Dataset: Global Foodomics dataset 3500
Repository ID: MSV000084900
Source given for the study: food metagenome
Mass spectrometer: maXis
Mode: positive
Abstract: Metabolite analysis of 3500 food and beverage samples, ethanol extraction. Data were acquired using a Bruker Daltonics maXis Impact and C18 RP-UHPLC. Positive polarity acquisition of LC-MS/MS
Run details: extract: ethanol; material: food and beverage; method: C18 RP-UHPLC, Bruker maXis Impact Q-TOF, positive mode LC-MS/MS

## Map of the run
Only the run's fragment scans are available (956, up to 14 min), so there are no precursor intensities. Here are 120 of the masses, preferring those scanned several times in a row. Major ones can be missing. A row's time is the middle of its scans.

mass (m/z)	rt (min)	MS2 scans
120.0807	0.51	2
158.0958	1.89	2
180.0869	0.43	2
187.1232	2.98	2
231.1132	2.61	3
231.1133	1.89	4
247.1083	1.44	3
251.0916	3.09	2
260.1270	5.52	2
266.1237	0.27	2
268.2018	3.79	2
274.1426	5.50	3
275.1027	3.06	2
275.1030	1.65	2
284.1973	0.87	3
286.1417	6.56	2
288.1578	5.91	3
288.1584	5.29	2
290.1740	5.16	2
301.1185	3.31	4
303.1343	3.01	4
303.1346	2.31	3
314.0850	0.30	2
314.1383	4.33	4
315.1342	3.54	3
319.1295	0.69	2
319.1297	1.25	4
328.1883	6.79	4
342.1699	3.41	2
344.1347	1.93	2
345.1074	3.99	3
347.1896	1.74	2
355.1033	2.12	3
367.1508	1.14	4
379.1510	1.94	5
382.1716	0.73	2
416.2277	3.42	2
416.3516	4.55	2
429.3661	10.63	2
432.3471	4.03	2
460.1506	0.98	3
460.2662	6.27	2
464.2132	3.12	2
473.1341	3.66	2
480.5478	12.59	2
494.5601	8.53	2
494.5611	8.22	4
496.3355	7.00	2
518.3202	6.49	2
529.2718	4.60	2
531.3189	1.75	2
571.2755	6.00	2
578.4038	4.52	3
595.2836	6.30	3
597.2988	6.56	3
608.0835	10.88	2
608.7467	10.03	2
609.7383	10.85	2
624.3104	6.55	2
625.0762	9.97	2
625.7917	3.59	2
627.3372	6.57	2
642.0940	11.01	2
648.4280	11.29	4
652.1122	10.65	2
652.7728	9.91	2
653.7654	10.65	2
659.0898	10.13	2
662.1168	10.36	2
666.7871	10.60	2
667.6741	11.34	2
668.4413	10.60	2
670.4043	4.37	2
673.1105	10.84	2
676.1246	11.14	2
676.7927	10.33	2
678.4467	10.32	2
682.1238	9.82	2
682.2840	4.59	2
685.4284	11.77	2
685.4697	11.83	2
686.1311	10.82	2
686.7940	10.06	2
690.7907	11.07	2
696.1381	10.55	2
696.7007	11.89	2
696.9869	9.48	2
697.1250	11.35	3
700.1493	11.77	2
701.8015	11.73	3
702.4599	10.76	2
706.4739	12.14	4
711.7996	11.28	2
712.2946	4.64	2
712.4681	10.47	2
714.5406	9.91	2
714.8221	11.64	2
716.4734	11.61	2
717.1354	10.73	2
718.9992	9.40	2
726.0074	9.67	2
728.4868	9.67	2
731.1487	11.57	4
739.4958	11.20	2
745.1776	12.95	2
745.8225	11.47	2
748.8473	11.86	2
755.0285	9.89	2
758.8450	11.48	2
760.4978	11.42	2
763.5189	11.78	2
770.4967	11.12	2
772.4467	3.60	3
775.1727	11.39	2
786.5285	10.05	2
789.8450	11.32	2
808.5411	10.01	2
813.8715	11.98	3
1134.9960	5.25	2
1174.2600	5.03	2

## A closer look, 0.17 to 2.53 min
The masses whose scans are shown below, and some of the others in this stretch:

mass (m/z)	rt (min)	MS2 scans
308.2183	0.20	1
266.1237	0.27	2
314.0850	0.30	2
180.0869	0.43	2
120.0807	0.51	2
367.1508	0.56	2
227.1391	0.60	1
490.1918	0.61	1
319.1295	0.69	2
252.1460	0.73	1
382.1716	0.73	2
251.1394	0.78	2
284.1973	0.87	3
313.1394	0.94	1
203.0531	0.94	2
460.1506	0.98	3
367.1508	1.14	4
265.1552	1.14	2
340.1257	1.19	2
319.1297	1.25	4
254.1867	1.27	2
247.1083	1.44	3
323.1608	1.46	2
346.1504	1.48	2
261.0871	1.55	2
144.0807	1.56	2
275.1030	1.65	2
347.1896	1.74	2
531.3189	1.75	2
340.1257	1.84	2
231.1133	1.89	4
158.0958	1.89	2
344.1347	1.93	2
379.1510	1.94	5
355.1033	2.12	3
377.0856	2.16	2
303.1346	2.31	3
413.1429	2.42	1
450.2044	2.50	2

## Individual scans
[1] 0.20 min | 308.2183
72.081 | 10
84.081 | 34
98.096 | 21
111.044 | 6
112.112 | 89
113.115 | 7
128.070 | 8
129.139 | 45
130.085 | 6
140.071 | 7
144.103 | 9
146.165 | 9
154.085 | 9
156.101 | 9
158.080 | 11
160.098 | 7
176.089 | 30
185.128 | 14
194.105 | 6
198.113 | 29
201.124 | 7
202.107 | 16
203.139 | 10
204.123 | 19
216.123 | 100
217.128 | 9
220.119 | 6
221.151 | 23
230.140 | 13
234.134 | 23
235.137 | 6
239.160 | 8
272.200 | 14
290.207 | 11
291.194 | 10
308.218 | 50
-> Ion C13H30N3O5+, likely [M+H]+ of C13H29N3O5; structure open.
Assigned peaks: m/z 72.081 C4H10N+ | m/z 84.081 C5H10N+ | m/z 98.096 C6H12N+ | m/z 111.044 C6H7O2+ | m/z 112.112 C7H14N+ | m/z 128.070 C6H10NO2+ | m/z 129.139 C7H17N2+ | m/z 130.085 C6H12NO2+ | m/z 140.071 C7H10NO2+ | m/z 144.103 C7H14NO2+ | m/z 146.165 C7H20N3+ | m/z 154.085 C8H12NO2+ | m/z 156.101 C8H14NO2+ | m/z 158.080 C7H12NO3+ | m/z 160.098 C7H14NO3+ | m/z 198.113 C10H16NO3+ | m/z 203.139 C9H19N2O3+ | m/z 204.123 C9H18NO4+ | m/z 216.123 C10H18NO4+ | m/z 220.119 C9H18NO5+ loss of C4H12N2 | m/z 221.151 C9H21N2O4+ loss of C4H9NO | m/z 230.140 C11H20NO4+ | m/z 234.134 C10H20NO5+ loss of C3H10N2 | m/z 239.160 C9H23N2O5+ loss of C4H7N | m/z 290.207 C13H28N3O4+ loss of H2O | m/z 308.218 C13H30N3O5+ (precursor)
Chance of each structure for C13H29N3O5 [M+H]+: NCCCNCCCCNCC(=O)C(O)C(O)C(O)CO (in silico), p=0.17 | something else, p=0.83

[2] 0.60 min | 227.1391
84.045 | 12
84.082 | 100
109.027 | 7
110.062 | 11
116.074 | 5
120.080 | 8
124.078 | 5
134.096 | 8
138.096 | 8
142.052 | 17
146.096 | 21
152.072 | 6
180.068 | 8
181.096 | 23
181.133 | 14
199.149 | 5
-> Ion C11H19N2O3+, likely [M+H]+ of C11H18N2O3; structure open. Class: Carboxylic acids and derivatives.
Assigned peaks: m/z 84.045 C4H6NO+ | m/z 84.082 C5H10N+ | m/z 109.027 C6H5O2+ | m/z 120.080 C8H10N+ | m/z 134.096 C9H12N+ loss of C2H7NO3 | m/z 146.096 C10H12N+ | m/z 152.072 C8H10NO2+ loss of C3H9NO | m/z 181.096 C9H13N2O2+ loss of C2H6O | m/z 181.133 C10H17N2O+ loss of CH2O2

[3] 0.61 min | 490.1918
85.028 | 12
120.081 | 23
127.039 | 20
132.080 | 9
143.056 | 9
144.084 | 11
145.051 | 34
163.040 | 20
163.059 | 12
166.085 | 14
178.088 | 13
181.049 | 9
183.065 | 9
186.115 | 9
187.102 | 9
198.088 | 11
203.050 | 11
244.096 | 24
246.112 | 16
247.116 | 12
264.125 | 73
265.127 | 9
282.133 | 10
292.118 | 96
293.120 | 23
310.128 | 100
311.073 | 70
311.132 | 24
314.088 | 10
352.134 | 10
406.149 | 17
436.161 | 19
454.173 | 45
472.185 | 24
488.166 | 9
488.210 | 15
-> Ion C21H32NO12+, likely [M+H]+ of C21H31NO12; structure open.
Assigned peaks: m/z 85.028 C4H5O2+ | m/z 120.081 C8H10N+ | m/z 127.039 C6H7O3+ | m/z 132.080 C9H10N+ | m/z 163.040 C9H7O3+ | m/z 163.059 C6H11O5+ | m/z 166.085 C9H12NO2+ | m/z 178.088 C10H12NO2+ | m/z 181.049 C9H9O4+ | m/z 183.065 C9H11O4+ | m/z 244.096 C14H14NO3+ | m/z 246.112 C14H16NO3+ | m/z 247.116 C11H19O6+ | m/z 264.125 C14H18NO4+ | m/z 282.133 C14H20NO5+ | m/z 292.118 C15H18NO5+ | m/z 310.128 C15H20NO6+ | m/z 311.073 C14H15O8+ | m/z 314.088 C13H16NO8+ | m/z 406.149 C20H24NO8+ | m/z 436.161 C21H26NO9+ loss of 3 H2O | m/z 454.173 C21H28NO10+ loss of 2 H2O | m/z 472.185 C21H30NO11+ loss of H2O
Chance of each structure for C21H31NO12 [M+H]+: O=C(O)C(Cc1ccccc1)NCC1(O)OCC(O)C(OC2OC(CO)C(O)C(O)C2O)C1O, p=0.40 | O=C(O)C(Cc1ccccc1)NCC1(O)OC(CO)C(OC2OC(CO)C(O)C(O)C2O)C1O (in silico), p=0.03 | something else, p=0.57

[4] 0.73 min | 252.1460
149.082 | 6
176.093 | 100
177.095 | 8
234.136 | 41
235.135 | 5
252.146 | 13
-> Ion C11H18N5O2+, likely [M+H]+ of C11H17N5O2; structure open. Class: Imidazopyrimidines.
Assigned peaks: m/z 149.082 C7H9N4+ | m/z 176.093 C8H10N5+ loss of C3H8O2 | m/z 234.136 C11H16N5O+ loss of H2O | m/z 252.146 C11H18N5O2+ (precursor)
Chance of each structure for C11H17N5O2 [M+H]+: 1-[[9-[(2R)-2-hydroxypropyl]purin-6-yl]amino]propan-2-ol, CC(O)CNc1ncnc2c1ncn2CC(C)O, p=0.44 | something else, p=0.56

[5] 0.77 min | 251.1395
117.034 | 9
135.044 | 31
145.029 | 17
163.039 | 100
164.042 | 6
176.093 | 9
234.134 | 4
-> Likely Caffeoyl putrescin, NCCCCNC(=O)C=Cc1ccc(O)c(O)c1 (C13H18N2O3, [M+H]+). Class: Cinnamic acids and derivatives.
Assigned peaks: m/z 117.034 C8H5O+ | m/z 135.044 C8H7O2+ from *C=Cc1ccc(O)c(O)c1 | m/z 163.039 C9H7O3+ caffeoyl acylium
Chance of each structure for C13H18N2O3 [M+H]+: Caffeoyl putrescin, NCCCCNC(=O)C=Cc1ccc(O)c(O)c1, p=0.88 | something else, p=0.12

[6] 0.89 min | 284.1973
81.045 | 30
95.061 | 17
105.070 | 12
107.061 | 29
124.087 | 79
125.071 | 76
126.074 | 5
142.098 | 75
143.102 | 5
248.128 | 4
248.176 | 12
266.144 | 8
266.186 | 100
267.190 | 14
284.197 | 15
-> Ion C14H26N3O3+, likely [M+H]+ of C14H25N3O3; structure open.
Assigned peaks: m/z 81.045 C4H5N2+ | m/z 95.061 C5H7N2+ | m/z 105.070 C8H9+ | m/z 107.061 C6H7N2+ | m/z 124.087 C6H10N3+ | m/z 125.071 C6H9N2O+ | m/z 142.098 C6H12N3O+ | m/z 248.176 C14H22N3O+ loss of 2 H2O | m/z 266.186 C14H24N3O2+ loss of H2O | m/z 284.197 C14H26N3O3+ (precursor)
Chance of each structure for C14H25N3O3 [M+H]+: CCCCCC(O)CC(=O)NC(CO)Cc1cnc[nH]1 (in silico), p=0.07 | CCC(O)CCCCC(=O)NC(CO)Cc1cnc[nH]1 (in silico), p=0.03 | O=C(CCCCCCCO)NC(CO)Cc1cnc[nH]1 (in silico), p=0.03 | something else, p=0.87

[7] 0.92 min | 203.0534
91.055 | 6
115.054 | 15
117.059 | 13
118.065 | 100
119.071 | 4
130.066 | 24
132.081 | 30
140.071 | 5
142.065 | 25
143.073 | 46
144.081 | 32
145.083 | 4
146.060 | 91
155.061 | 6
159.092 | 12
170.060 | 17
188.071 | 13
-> Best ion formula, uncertain: C8H11O6+. This scan alone may not settle the call. Much of the strong signal is not assigned to this ion.

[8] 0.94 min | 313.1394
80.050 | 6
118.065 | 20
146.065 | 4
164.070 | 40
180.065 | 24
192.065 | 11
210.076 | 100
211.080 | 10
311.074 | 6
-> Best ion formula, uncertain: C14H21N2O6+.
Assigned peaks: m/z 80.050 C5H6N+ | m/z 118.065 C8H8N+ | m/z 164.070 C9H10NO2+ | m/z 180.065 C9H10NO3+ | m/z 192.065 C10H10NO3+ | m/z 210.076 C10H12NO4+

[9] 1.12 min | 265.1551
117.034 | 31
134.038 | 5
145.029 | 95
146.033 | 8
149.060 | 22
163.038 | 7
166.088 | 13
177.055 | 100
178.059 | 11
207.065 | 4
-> Best structure, with high confidence: Feruloylputrescine, COc1cc(C=CC(=O)NCCCCN)ccc1O (C14H20N2O3, [M+H]+).
Assigned peaks: m/z 117.034 C8H5O+ | m/z 145.029 C9H5O2+ | m/z 149.060 C9H9O2+ from *C=Cc1ccc(O)c(OC)c1 | m/z 163.038 C9H7O3+ caffeoyl acylium | m/z 166.088 C9H12NO2+ loss of C5H9NO | m/z 177.055 C10H9O3+ feruloyl acylium
Chance of each structure for C14H20N2O3 [M+H]+: Feruloylputrescine, COc1cc(C=CC(=O)NCCCCN)ccc1O, p=0.96 | something else, p=0.04

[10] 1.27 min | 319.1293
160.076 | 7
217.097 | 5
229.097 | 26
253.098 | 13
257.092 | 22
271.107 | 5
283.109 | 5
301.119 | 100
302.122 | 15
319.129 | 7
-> Ion C16H19N2O5+, likely [M+H]+ of C16H18N2O5; structure open.
Assigned peaks: m/z 160.076 C10H10NO+ | m/z 217.097 C12H13N2O2+ | m/z 229.097 C13H13N2O2+ loss of C3H6O3 | m/z 253.098 C15H13N2O2+ | m/z 257.092 C14H13N2O3+ loss of C2H6O2 | m/z 271.107 C15H15N2O3+ loss of CH4O2 | m/z 283.109 C16H15N2O3+ loss of 2 H2O | m/z 301.119 C16H17N2O4+ loss of H2O | m/z 319.129 C16H19N2O5+ (precursor)

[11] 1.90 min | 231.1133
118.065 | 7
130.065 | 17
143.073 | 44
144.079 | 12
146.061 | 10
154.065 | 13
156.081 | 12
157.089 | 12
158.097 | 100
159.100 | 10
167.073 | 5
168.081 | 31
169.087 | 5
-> Likely Tetrahydroharman-3-carboxylic acid, CC1NC(C(=O)O)Cc2c1[nH]c1ccccc21 (C13H14N2O2, [M+H]+). Class: Harmala alkaloids.
Assigned peaks: m/z 118.065 C8H8N+ | m/z 130.065 C9H8N+ indolylmethyl (quinolinium) | m/z 146.061 C9H8NO+ loss of C4H7NO | m/z 154.065 C11H8N+ loss of C2H7NO2 | m/z 156.081 C11H10N+ loss of C2H5NO2 | m/z 158.097 C11H12N+ loss of C2H3NO2 | m/z 168.081 C12H10N+ loss of CH5NO2
Chance of each structure for C13H14N2O2 [M+H]+: Tetrahydroharman-3-carboxylic acid, CC1NC(C(=O)O)Cc2c1[nH]c1ccccc21, p=0.86 | something else, p=0.14

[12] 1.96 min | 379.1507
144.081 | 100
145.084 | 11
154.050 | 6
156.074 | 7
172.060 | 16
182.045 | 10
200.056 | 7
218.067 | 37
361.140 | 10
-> Ion C18H23N2O7+, likely [M+H]+ of C18H22N2O7; structure open.
Assigned peaks: m/z 144.081 C10H10N+ | m/z 154.050 C7H8NO3+ | m/z 172.060 C7H10NO4+ | m/z 182.045 C8H8NO4+ | m/z 200.056 C8H10NO5+ | m/z 218.067 C8H12NO6+ | m/z 361.140 C18H21N2O6+ loss of H2O

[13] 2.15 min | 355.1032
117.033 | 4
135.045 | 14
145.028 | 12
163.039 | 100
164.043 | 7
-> Likely Chlorogenic Acid, O=C(C=Cc1ccc(O)c(O)c1)OC1CC(O)(C(=O)O)CC(O)C1O (C16H18O9, [M+H]+). Class: Cinnamic acids and derivatives.
Assigned peaks: m/z 117.033 C8H5O+ | m/z 135.045 C8H7O2+ from *C=Cc1ccc(O)c(O)c1 | m/z 145.028 C9H5O2+ | m/z 163.039 C9H7O3+ caffeoyl acylium
Chance of each structure for C16H18O9 [M+H]+: Chlorogenic Acid, O=C(C=Cc1ccc(O)c(O)c1)OC1CC(O)(C(=O)O)CC(O)C1O, p=0.74 | Cryptochlorogenic acid, O=C(C=Cc1ccc(O)c(O)c1)OC1C(O)CC(O)(C(=O)O)CC1O, p=0.04 | something else, p=0.22

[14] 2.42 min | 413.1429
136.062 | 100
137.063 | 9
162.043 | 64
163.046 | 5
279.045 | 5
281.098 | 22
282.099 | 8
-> Likely N6-Threonylcarbamoyladenosine, CC(O)C(NC(=O)Nc1ncnc2c1ncn2C1OC(CO)C(O)C1O)C(=O)O (C15H20N6O8, [M+H]+). Class: Purine nucleosides.
Assigned peaks: m/z 136.062 C5H6N5+ protonated adenine | m/z 279.045 C9H7N6O5+
Chance of each structure for C15H20N6O8 [M+H]+: N6-Threonylcarbamoyladenosine, CC(O)C(NC(=O)Nc1ncnc2c1ncn2C1OC(CO)C(O)C1O)C(=O)O, p=0.74 | something else, p=0.26

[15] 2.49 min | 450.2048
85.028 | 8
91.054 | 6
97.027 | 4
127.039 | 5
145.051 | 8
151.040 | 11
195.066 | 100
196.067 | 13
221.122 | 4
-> Ion C23H32NO8+, likely [M]+ of C23H32NO8; structure open. Class: Benzene and substituted derivatives.
Assigned peaks: m/z 85.028 C4H5O2+ | m/z 91.054 C7H7+ | m/z 97.027 C5H5O2+ | m/z 127.039 C6H7O3+ | m/z 195.066 C10H11O4+
Chance of each structure for C23H32NO8 [M]+: COc1cc(C(O)C(CO)Oc2ccc(C(=O)OCC[N+](C)(C)C)cc2OC)ccc1O (in silico), p=0.20 | something else, p=0.80

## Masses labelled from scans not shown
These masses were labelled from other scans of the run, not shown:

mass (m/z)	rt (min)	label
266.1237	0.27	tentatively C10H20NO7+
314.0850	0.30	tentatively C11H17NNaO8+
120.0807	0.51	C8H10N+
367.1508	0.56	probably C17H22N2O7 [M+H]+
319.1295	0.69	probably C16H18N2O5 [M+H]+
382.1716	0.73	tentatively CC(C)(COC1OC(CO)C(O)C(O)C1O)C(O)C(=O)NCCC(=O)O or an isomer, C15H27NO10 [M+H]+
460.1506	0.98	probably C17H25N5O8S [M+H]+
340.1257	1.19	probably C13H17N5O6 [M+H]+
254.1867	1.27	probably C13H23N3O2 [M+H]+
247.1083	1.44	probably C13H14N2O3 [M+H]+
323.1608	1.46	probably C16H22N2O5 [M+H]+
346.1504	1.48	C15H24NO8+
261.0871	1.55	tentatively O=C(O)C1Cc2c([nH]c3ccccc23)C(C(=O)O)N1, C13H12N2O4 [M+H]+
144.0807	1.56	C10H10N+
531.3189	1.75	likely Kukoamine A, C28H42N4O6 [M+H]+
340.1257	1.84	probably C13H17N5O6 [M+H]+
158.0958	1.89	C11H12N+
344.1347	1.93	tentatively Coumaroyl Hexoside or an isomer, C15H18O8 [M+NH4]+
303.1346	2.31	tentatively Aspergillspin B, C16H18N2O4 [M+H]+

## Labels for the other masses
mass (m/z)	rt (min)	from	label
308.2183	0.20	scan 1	probably C13H29N3O5 [M+H]+
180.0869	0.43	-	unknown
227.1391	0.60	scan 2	probably C11H18N2O3 [M+H]+
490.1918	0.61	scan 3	probably C21H31NO12 [M+H]+
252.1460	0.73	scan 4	probably C11H17N5O2 [M+H]+
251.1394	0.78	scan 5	likely Caffeoyl putrescin, C13H18N2O3 [M+H]+
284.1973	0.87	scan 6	probably C14H25N3O3 [M+H]+
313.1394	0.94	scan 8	tentatively C14H21N2O6+
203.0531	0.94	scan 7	tentatively C8H11O6+ (the spectrum may be mixed)
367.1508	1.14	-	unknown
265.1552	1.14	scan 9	Feruloylputrescine, C14H20N2O3 [M+H]+
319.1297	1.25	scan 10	probably C16H18N2O5 [M+H]+
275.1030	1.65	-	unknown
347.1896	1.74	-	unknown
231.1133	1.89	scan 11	likely Tetrahydroharman-3-carboxylic acid, C13H14N2O2 [M+H]+
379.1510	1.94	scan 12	probably C18H22N2O7 [M+H]+
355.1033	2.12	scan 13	likely Chlorogenic Acid, C16H18O9 [M+H]+
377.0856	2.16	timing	probably [M+Na]+ of the molecule that gives 355.1033 (likely Chlorogenic Acid)
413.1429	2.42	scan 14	likely N6-Threonylcarbamoyladenosine, C15H20N6O8 [M+H]+
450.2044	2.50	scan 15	probably C23H32NO8 [M]+

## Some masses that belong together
- At 2.12 min, 2 masses probably come from one molecule, likely Chlorogenic Acid (C16H18O9): 355.1033 [M+H]+ and 377.0856 [M+Na]+.